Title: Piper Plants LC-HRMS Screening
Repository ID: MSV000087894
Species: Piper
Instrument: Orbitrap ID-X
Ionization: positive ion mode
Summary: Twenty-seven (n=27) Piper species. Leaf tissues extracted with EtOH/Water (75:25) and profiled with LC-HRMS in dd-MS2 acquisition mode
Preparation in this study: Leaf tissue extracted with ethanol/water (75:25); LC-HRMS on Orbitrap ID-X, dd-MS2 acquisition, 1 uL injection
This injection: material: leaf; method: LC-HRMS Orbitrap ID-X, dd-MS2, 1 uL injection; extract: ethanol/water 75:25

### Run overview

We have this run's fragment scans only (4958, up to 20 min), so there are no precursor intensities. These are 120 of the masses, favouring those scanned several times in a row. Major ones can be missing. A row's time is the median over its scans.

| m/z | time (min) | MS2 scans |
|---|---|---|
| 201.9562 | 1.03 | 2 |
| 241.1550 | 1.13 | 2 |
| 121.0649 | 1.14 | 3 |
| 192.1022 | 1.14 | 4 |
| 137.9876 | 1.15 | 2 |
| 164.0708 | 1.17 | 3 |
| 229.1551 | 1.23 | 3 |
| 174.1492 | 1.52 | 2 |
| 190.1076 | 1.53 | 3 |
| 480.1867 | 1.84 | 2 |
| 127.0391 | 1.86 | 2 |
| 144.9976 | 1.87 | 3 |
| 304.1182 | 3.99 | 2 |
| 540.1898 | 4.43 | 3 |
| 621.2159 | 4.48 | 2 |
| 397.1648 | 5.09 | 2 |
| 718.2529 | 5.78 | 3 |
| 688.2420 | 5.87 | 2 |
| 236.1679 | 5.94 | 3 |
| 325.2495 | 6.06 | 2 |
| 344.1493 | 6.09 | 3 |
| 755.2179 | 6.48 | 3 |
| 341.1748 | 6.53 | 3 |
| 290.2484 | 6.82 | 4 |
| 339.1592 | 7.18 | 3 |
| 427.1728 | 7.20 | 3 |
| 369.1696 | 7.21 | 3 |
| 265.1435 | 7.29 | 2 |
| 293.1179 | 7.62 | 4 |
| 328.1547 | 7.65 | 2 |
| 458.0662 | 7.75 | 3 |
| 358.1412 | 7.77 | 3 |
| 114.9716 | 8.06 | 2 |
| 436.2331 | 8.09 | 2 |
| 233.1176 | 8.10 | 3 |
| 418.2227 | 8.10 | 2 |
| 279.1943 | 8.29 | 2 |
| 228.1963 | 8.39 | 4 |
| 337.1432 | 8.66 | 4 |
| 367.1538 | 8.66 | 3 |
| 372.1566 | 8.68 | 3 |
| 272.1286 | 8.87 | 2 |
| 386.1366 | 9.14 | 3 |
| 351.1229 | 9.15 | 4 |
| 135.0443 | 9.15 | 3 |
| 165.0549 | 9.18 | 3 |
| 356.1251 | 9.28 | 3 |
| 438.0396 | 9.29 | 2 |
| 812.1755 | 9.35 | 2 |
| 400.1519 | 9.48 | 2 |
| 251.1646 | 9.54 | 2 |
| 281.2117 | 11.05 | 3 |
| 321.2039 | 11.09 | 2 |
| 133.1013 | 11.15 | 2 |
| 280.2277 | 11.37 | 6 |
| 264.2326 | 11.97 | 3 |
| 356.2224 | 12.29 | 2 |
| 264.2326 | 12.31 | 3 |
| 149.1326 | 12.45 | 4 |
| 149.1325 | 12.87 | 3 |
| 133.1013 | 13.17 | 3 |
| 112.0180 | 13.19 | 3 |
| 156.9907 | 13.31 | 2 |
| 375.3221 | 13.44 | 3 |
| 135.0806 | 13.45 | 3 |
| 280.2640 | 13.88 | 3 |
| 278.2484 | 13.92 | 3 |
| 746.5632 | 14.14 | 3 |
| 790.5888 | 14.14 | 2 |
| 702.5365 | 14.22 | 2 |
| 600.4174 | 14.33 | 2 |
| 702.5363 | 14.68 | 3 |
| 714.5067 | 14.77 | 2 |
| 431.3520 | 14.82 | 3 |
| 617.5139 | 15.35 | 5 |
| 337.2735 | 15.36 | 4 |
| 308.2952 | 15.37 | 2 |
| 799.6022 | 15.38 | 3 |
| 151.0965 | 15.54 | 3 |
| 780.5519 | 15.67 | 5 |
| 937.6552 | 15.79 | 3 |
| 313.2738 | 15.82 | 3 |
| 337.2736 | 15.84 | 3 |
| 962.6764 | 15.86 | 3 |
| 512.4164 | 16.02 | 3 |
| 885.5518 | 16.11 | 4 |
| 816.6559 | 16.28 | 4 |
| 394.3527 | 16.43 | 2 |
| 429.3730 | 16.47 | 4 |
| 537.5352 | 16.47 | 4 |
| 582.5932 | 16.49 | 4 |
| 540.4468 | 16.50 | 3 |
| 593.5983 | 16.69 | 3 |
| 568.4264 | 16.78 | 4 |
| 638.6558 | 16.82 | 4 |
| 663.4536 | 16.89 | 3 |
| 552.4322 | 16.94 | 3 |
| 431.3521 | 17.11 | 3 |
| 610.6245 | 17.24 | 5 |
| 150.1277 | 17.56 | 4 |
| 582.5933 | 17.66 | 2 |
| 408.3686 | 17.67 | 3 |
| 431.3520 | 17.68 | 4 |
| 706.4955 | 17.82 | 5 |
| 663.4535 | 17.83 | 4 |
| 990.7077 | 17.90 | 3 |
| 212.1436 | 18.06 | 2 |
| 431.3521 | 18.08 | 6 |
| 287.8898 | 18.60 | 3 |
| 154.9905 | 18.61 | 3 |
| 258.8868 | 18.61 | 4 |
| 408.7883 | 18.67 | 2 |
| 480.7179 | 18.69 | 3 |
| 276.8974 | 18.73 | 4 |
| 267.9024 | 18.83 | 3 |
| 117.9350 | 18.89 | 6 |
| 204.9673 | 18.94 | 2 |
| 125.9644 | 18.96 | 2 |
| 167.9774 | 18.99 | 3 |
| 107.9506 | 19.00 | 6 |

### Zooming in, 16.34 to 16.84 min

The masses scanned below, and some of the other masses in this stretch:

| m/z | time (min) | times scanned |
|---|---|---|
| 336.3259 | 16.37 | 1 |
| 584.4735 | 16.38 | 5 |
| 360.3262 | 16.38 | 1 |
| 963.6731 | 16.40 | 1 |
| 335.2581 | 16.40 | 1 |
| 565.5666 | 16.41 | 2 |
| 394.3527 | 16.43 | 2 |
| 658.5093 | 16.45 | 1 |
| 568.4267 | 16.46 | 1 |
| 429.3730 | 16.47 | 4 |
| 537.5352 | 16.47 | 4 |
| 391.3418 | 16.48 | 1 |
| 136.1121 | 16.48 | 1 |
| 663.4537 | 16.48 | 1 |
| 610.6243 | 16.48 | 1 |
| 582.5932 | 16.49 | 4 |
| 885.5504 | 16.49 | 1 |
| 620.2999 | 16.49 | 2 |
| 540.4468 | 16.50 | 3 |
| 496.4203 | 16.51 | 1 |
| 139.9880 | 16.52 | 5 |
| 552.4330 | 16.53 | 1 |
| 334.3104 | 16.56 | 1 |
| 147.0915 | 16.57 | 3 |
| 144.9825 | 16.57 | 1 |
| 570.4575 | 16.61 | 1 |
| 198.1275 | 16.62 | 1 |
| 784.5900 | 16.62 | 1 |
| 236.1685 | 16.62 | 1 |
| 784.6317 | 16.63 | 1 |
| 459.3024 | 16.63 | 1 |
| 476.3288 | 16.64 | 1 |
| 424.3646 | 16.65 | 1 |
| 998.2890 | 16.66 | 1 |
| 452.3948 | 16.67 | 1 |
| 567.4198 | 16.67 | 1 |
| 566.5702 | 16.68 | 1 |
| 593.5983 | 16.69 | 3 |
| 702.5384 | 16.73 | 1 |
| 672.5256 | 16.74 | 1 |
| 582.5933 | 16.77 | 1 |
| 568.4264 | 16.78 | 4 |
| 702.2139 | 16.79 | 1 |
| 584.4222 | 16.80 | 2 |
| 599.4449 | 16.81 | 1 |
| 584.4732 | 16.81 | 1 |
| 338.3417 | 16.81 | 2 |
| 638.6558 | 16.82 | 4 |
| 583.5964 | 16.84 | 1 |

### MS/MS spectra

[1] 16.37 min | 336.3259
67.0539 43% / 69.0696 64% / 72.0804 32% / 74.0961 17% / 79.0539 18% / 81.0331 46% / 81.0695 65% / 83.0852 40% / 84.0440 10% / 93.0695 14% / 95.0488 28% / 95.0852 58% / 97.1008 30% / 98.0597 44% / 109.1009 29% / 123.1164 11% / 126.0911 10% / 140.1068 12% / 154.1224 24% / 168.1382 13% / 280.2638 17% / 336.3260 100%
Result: A weak lead: FA 18:2 amide of isobutylamine, C22H41NO, [M+H]+.
Fragment ions:
- 67.0539 C5H7+
- 69.0696 C5H9+
- 72.0804 C4H10N+
- 74.0961 C4H12N+
- 79.0539 C6H7+
- 81.0331 C5H5O+
- 81.0695 C6H9+
- 83.0852 C6H11+
- 84.0440 C4H6NO+
- 93.0695 C7H9+
- 95.0488 C6H7O+
- 95.0852 C7H11+
- 97.1008 C7H13+
- 98.0597 C5H8NO+
- 109.1009 C8H13+
- 123.1164 C9H15+
- 126.0911 C7H12NO+
- 140.1068 C8H14NO+ loss of C14H28
- 154.1224 C9H16NO+ loss of C13H26
- 168.1382 C10H18NO+ loss of C12H24
- 280.2638 C18H34NO+ loss of C4H8
- 336.3260 C22H42NO+ precursor

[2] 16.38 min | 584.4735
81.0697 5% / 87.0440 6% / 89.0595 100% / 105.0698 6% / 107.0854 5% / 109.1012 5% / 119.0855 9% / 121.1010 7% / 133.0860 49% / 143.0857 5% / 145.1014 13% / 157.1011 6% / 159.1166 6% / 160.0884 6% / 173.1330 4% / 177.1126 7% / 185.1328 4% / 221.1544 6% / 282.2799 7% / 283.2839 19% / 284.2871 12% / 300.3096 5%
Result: Tentatively CCCCCCCCCCCCCCOCCOCCOCCOCCOCCOCCOCCOCCO or a related isomer (C30H62O9, [M+NH4]+). Likely class: Organooxygen compounds. A better scan would help confirm this.
Fragment ions:
- 81.0697 C6H9+
- 87.0440 C4H7O2+
- 89.0595 C4H9O2+
- 105.0698 C8H9+
- 107.0854 C8H11+
- 109.1012 C8H13+
- 119.0855 C9H11+
- 121.1010 C9H13+
- 133.0860 C6H13O3+
- 143.0857 C11H11+
- 145.1014 C11H13+
- 157.1011 C12H13+
- 159.1166 C12H15+
- 173.1330 C13H17+
- 177.1126 C8H17O4+
- 185.1328 C14H17+
- 221.1544 C14H21O2+
- 282.2799 C18H36NO+

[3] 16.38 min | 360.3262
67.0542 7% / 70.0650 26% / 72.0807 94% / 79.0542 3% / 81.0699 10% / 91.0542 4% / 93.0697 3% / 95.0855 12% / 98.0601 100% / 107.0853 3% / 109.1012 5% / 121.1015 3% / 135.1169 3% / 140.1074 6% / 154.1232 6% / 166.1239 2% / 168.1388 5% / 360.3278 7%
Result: A weak lead: FA 20:3 amide of pyrrolidine, C24H41NO, [M+H]+.
Fragment ions:
- 67.0542 C5H7+
- 70.0650 C4H8N+
- 72.0807 C4H10N+
- 81.0699 C6H9+
- 95.0855 C7H11+
- 98.0601 C5H8NO+
- 109.1012 C8H13+
- 140.1074 C8H14NO+
- 154.1232 C9H16NO+
- 168.1388 C10H18NO+ loss of C14H24
- 360.3278 C24H42NO+ precursor

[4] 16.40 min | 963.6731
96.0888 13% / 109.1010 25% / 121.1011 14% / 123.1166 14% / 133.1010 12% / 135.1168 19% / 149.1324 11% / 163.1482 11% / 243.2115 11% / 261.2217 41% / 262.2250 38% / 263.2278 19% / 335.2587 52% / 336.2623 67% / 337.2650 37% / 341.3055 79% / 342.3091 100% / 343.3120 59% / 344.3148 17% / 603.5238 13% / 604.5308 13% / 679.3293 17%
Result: By mass alone: 163.1482 C12H19+, 149.1324 C11H17+, 135.1168 C10H15+, 133.1010 C10H13+, 123.1166 C9H15+, 121.1011 C9H13+, 109.1010 C8H13+.

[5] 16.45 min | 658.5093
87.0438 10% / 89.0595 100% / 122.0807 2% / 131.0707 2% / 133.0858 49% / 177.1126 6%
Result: Ion C33H72NO11+, likely [M+NH4]+ of C33H68O11; structure open. Likely class: Organooxygen compounds.
Fragment ions:
- 87.0438 C4H7O2+
- 89.0595 C4H9O2+
- 133.0858 C6H13O3+
- 177.1126 C8H17O4+
Chance of each structure for C33H68O11 [M+NH4]+:
- C13-Alcohol-10-ethoxylate, CCCCCCCCCCCCCOCCOCCOCCOCCOCCOCCOCCOCCOCCOCCO, p=23%
- CCCCCCCCCCCC(C)OCCOCCOCCOCCOCCOCCOCCOCCOCCOCCO, p=20%
- CC(C)CCCCCCCCCCOCCOCCOCCOCCOCCOCCOCCOCCOCCOCCO, p=5%
- something else, p=52%

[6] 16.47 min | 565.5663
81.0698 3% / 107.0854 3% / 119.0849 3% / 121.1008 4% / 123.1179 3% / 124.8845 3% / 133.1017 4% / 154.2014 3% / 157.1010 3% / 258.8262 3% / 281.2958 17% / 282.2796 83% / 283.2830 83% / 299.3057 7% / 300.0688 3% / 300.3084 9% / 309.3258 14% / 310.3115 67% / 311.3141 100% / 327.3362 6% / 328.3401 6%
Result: The ion is C36H73N2O2+. Much of the strong signal is not assigned to this ion.

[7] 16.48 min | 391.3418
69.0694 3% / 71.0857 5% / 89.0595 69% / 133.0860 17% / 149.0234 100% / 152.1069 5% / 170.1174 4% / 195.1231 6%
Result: The ion is C22H47O5+.

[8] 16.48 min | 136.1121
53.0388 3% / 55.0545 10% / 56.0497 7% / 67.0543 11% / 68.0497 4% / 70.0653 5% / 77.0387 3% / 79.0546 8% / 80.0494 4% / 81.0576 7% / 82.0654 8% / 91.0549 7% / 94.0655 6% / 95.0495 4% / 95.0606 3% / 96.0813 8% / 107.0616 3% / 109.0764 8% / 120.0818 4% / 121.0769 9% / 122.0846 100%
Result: Ion formula probably C9H14N+. Much of the strong signal is not assigned to this ion.

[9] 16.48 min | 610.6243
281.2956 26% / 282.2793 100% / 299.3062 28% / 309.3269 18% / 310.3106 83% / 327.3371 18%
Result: Formula candidates: C38H80N3O2+ 0.78. Top candidate: [M+H]+ of C38H79N3O2. If C38H80N3O2+: fragment formulas: 327.3371 C20H43N2O+, 310.3106 C20H40NO+, 309.3269 C20H41N2+, 299.3062 C18H39N2O+, 282.2793 C18H36NO+, 281.2956 C18H37N2+.

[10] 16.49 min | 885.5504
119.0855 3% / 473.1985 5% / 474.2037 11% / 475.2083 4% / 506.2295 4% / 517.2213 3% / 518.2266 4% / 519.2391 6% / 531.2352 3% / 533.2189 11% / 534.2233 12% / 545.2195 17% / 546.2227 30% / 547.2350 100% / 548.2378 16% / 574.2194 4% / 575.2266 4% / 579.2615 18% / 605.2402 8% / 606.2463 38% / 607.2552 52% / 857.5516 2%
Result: Ion formula probably C55H73N4O6+.
Fragment ions:
- 506.2295 C28H32N3O6+
- 518.2266 C29H32N3O6+
- 519.2391 C32H31N4O3+
- 533.2189 C32H29N4O4+
- 605.2402 C35H33N4O6+
- 606.2463 C35H34N4O6+•
- 607.2552 C35H35N4O6+
Chance of each structure for C55H72N4O6 [M+H]+:
- Pheophytin-b, C=Cc1c(C)c2cc3nc(c4c5[nH]c(cc6nc(cc1[nH]2)C(C=O)=C6CC)c(C)c5C(=O)C4C(=O)OC)C(CCC(=O)OCC=C(C)CCCC(C)CCCC(C)CCCC(C)C)C3C, p=9%
- C=CC1=C(C)C2=NC1=CC1=NC(=CC3=NC4=C(C5=NC(=C2)C(C)C5CCC(=O)OCC=C(C)CCCC(C)CCCC(C)CCCC(C)C)C(O)(C(=O)OC)C(=O)C4=C3C)C(CC)=C1C, p=9%
- something else, p=82%

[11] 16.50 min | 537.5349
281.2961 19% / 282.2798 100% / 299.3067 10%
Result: [M+H]+ of C34H68N2O2; probably N-[2-(hexadecanoylamino)ethyl]hexadecanamide, CCCCCCCCCCCCCCCC(=O)NCCNC(=O)CCCCCCCCCCCCCCC or a near isomer. Likely class: Fatty Acyls.
Fragment ions:
- 282.2798 C18H36NO+

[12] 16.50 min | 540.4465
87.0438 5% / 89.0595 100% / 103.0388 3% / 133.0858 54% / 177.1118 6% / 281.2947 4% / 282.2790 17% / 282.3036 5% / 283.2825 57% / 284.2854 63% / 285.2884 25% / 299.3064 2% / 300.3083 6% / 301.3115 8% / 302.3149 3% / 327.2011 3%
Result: Ion C28H62NO8+, likely [M+NH4]+ of C28H58O8; structure open. A better scan would help confirm this.
Fragment ions:
- 87.0438 C4H7O2+
- 282.2790 C18H36NO+
Chance of each structure for C28H58O8 [M+NH4]+:
- CCCCCCCCCCCCCCOCCOCCOCCOCCOCCOCCOCCO, p=48%
- something else, p=52%

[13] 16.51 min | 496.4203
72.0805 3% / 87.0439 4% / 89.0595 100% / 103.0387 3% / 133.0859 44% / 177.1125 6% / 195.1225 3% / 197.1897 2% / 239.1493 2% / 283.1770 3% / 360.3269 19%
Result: Ion C26H58NO7+, likely [M+NH4]+ of C26H54O7; structure open.

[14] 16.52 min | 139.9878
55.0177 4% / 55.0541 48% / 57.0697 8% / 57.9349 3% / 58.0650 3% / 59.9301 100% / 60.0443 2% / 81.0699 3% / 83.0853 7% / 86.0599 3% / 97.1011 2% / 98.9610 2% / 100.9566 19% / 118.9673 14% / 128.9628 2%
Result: No annotation.

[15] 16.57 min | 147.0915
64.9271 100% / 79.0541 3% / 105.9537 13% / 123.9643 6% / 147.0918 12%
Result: Ion formula probably C9H11N2+. The call may need more than this one scan. Much of the strong signal is not assigned to this ion.

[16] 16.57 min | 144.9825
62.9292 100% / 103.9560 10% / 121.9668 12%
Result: Reads as inorganic or metal-containing ion.

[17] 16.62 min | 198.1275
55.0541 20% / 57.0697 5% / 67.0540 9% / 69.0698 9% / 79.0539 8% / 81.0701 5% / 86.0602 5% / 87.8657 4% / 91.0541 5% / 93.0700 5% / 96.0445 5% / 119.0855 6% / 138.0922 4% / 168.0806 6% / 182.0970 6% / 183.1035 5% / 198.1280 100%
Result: Ion formula probably C14H16N+.
Fragment ions:
- 55.0541 C4H7+ loss of C10H9N
- 57.0697 C4H9+ loss of C10H7N
- 67.0540 C5H7+ loss of C9H9N
- 69.0698 C5H9+ loss of C9H7N
- 79.0539 C6H7+ loss of C8H9N
- 81.0701 C6H9+ loss of C8H7N
- 91.0541 C7H7+ loss of C7H9N
- 93.0700 C7H9+ loss of C7H7N
- 119.0855 C9H11+ loss of C5H5N
- 168.0806 C12H10N+ loss of C2H6
- 182.0970 C13H12N+ loss of CH4
- 183.1035 C13H13N+•
- 198.1280 C14H16N+ precursor

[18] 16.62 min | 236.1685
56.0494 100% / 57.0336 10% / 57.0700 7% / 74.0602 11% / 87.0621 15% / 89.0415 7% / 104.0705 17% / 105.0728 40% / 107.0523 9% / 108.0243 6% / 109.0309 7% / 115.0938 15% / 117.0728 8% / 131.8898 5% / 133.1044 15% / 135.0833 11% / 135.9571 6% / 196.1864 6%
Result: Formula candidates: C11H26NO2S+ 0.35. By mass alone: 104.0705 C4H10NO2+, 74.0602 C3H8NO+, 57.0700 C4H9+.

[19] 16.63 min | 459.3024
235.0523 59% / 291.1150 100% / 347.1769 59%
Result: Ion C28H44O3P+, likely [M+H]+ of C28H43O3P; structure open. Likely class: Benzene and substituted derivatives.
Fragment ions:
- 235.0523 C12H12O3P+
- 291.1150 C16H20O3P+ loss of C12H24
- 347.1769 C20H28O3P+ loss of C8H16
Chance of each structure for C28H43O3P [M+H]+:
- bis(2,4-ditert-butylphenyl) hydrogen phosphite, CC(C)(C)c1ccc(OP(O)Oc2ccc(C(C)(C)C)cc2C(C)(C)C)c(C(C)(C)C)c1, p=49%
- bis(3,5-ditert-butylphenyl) hydrogen phosphite, CC(C)(C)c1cc(OP(O)Oc2cc(C(C)(C)C)cc(C(C)(C)C)c2)cc(C(C)(C)C)c1, p=3%
- bis(3,4-ditert-butylphenyl) hydrogen phosphite, CC(C)(C)c1ccc(OP(O)Oc2ccc(C(C)(C)C)c(C(C)(C)C)c2)cc1C(C)(C)C, p=3%
- something else, p=45%

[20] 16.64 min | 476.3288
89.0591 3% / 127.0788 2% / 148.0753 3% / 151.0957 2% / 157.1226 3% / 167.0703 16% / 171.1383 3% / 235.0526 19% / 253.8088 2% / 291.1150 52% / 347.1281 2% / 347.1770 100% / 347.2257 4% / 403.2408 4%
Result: Comes out with scan 19, and the two masses fit one molecule, C28H43O3P, as [M+H]+ there and [M+NH4]+ here. The ion is then C28H47NO3P+.
Fragment ions:
- 235.0526 C12H12O3P+
- 291.1150 C16H20O3P+ loss of C12H27N
- 347.1770 C20H28O3P+ loss of C8H19N
Chance of each structure for C28H43O3P [M+NH4]+:
- bis(2,4-ditert-butylphenyl) hydrogen phosphite, CC(C)(C)c1ccc(OP(O)Oc2ccc(C(C)(C)C)cc2C(C)(C)C)c(C(C)(C)C)c1, p=44%
- something else, p=56%

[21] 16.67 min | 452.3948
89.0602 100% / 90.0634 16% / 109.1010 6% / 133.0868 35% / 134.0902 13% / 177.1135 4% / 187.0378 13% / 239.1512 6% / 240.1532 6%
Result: Ion formula probably C24H54NO6+. The call may need more than this one scan.
Fragment ions:
- 109.1010 C8H13+
Chance of each structure for C24H50O6 [M+NH4]+:
- CCCCCCCCCCCCCCOCCOCCOCCOCCOCCO, p=39%
- something else, p=61%

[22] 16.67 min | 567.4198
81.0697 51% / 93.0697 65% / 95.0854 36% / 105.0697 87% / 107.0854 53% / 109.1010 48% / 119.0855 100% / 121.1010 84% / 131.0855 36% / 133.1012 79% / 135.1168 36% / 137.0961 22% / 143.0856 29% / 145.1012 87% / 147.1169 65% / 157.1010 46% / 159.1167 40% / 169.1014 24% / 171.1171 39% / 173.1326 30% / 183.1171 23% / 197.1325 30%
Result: Ion C40H55O2+, likely [M+H]+ of C40H54O2; structure open. Likely class: Prenol lipids.
Fragment ions:
- 81.0697 C6H9+
- 93.0697 C7H9+
- 95.0854 C7H11+
- 105.0697 C8H9+
- 107.0854 C8H11+
- 109.1010 C8H13+
- 119.0855 C9H11+
- 121.1010 C9H13+
- 131.0855 C10H11+
- 133.1012 C10H13+
- 135.1168 C10H15+
- 137.0961 C9H13O+
- 143.0856 C11H11+
- 145.1012 C11H13+
- 147.1169 C11H15+
- 157.1010 C12H13+
- 159.1167 C12H15+
- 169.1014 C13H13+
- 171.1171 C13H15+
- 173.1326 C13H17+
- 183.1171 C14H15+
- 197.1325 C15H17+
Chance of each structure for C40H54O2 [M+H]+:
- Diatoxanthin, CC(C#CC1=C(C)CC(O)CC1(C)C)=CC=CC(C)=CC=CC=C(C)C=CC=C(C)C=CC1=C(C)CC(O)CC1(C)C, p=11%
- something else, p=89%

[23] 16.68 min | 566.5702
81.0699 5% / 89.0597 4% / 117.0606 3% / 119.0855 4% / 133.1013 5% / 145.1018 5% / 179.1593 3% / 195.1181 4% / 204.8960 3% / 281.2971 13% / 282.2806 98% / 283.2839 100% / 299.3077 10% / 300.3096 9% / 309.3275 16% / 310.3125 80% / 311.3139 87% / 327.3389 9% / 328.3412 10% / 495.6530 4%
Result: The ion is C36H73N2O2+. What was isolated is the M+1 isotope of that ion.

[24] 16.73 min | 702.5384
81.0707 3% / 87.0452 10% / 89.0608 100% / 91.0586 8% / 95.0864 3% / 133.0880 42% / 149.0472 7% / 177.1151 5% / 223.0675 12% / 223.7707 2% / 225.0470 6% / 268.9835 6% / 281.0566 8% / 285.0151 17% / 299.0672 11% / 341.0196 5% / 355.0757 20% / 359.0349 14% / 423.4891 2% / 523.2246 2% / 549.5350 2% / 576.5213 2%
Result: Reads as siloxane background ion. A better scan would help confirm this.

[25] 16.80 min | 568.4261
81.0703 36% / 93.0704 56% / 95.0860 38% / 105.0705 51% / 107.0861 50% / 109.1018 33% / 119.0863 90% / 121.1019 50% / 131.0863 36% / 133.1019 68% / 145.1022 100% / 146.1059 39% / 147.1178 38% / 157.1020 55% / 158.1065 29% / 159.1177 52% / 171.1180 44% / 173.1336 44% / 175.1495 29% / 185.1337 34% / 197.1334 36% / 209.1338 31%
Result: By mass alone: 95.0860 C7H11+, 93.0704 C7H9+, 81.0703 C6H9+.

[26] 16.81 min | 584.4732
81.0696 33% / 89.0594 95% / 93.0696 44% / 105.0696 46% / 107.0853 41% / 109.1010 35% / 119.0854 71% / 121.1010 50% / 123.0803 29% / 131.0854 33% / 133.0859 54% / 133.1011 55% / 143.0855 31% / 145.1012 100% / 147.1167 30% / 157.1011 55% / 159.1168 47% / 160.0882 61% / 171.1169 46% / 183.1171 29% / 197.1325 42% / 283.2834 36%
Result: Ion formula probably C30H66NO9+. A better scan would help confirm this.
Fragment ions:
- 81.0696 C6H9+
- 89.0594 C4H9O2+
- 93.0696 C7H9+
- 105.0696 C8H9+
- 107.0853 C8H11+
- 109.1010 C8H13+
- 119.0854 C9H11+
- 121.1010 C9H13+
- 123.0803 C8H11O+
- 131.0854 C10H11+
- 133.0859 C6H13O3+
- 133.1011 C10H13+
- 143.0855 C11H11+
- 145.1012 C11H13+
- 147.1167 C11H15+
- 157.1011 C12H13+
- 159.1168 C12H15+
- 160.0882 C11H12O+•
- 171.1169 C13H15+
- 183.1171 C14H15+
- 197.1325 C15H17+
Chance of each structure for C30H62O9 [M+NH4]+:
- CCCCCCCCCCCCCCOCCOCCOCCOCCOCCOCCOCCOCCO, p=36%
- CCCCCCCCCCCCOCC(C)OCC(C)OCCOCCOCCOCCOCCOCCO, p=4%
- something else, p=60%

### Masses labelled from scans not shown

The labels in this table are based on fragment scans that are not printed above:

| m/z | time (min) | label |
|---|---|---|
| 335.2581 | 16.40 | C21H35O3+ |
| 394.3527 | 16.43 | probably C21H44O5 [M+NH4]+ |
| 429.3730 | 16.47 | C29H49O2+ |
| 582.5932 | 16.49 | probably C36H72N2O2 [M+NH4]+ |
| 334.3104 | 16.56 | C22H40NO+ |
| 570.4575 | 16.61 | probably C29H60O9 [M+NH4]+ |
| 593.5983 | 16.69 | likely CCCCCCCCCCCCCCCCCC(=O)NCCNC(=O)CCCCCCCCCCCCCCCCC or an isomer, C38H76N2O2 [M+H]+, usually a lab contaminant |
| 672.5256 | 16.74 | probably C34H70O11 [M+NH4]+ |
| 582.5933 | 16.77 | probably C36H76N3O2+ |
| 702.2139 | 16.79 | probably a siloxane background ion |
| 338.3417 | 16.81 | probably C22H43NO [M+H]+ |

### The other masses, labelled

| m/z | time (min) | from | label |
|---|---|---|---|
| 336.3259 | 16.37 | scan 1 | tentatively FA 18:2 amide of isobutylamine, C22H41NO [M+H]+ |
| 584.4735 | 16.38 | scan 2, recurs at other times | tentatively CCCCCCCCCCCCCCOCCOCCOCCOCCOCCOCCOCCOCCO or an isomer, C30H62O9 [M+NH4]+, usually a lab contaminant (perhaps background, or a peak's tail) |
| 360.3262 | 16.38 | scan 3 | tentatively FA 20:3 amide of pyrrolidine, C24H41NO [M+H]+ |
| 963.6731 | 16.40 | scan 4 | unlabelled |
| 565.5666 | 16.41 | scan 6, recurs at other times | probably C36H73N2O2+ (the spectrum may be mixed) (perhaps background, or a peak's tail) |
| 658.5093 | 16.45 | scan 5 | probably C33H68O11 [M+NH4]+ |
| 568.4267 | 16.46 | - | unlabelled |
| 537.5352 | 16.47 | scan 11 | likely N-[2-(hexadecanoylamino)ethyl]hexadecanamide or an isomer, C34H68N2O2 [M+H]+, usually a lab contaminant |
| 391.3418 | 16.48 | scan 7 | probably C22H47O5+ |
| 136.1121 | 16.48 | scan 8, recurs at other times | tentatively C9H14N+ (the spectrum may be mixed) (perhaps background, or a peak's tail) |
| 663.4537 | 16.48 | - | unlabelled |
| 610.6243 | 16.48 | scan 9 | unlabelled |
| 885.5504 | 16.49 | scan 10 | tentatively C55H73N4O6+ |
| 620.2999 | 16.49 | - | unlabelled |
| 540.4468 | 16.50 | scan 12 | probably C28H58O8 [M+NH4]+ |
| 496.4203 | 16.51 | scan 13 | probably C26H54O7 [M+NH4]+ |
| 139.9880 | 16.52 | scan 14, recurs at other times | unlabelled (perhaps background, or a peak's tail) |
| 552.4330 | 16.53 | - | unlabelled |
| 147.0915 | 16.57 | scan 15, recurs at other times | tentatively C9H11N2+ (the spectrum may be mixed) (perhaps background, or a peak's tail) |
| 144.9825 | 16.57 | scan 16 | probably an inorganic or metal-containing ion |
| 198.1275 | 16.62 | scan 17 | tentatively C14H16N+ |
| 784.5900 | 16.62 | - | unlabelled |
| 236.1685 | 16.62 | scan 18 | unlabelled |
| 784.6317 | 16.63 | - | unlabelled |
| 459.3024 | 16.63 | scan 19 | probably C28H43O3P [M+H]+ |
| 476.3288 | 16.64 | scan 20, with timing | probably [M+NH4]+ of the molecule that gives 459.3024 (C28H43O3P) |
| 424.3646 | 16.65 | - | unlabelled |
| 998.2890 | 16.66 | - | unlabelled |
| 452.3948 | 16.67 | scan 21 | tentatively C24H54NO6+ |
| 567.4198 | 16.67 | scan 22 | probably C40H54O2 [M+H]+ |
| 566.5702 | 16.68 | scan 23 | perhaps an isotope peak of C36H73N2O2+ |
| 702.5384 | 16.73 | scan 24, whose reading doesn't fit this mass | unlabelled |
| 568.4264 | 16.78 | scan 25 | unlabelled |
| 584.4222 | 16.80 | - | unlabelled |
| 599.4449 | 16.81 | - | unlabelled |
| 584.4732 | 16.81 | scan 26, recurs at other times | tentatively C30H66NO9+ (perhaps background, or a peak's tail) |
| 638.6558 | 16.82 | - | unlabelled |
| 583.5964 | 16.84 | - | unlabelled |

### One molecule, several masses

- At 16.63 min, 2 masses probably come from one molecule, C28H43O3P: 459.3024 [M+H]+ and 476.3288 [M+NH4]+.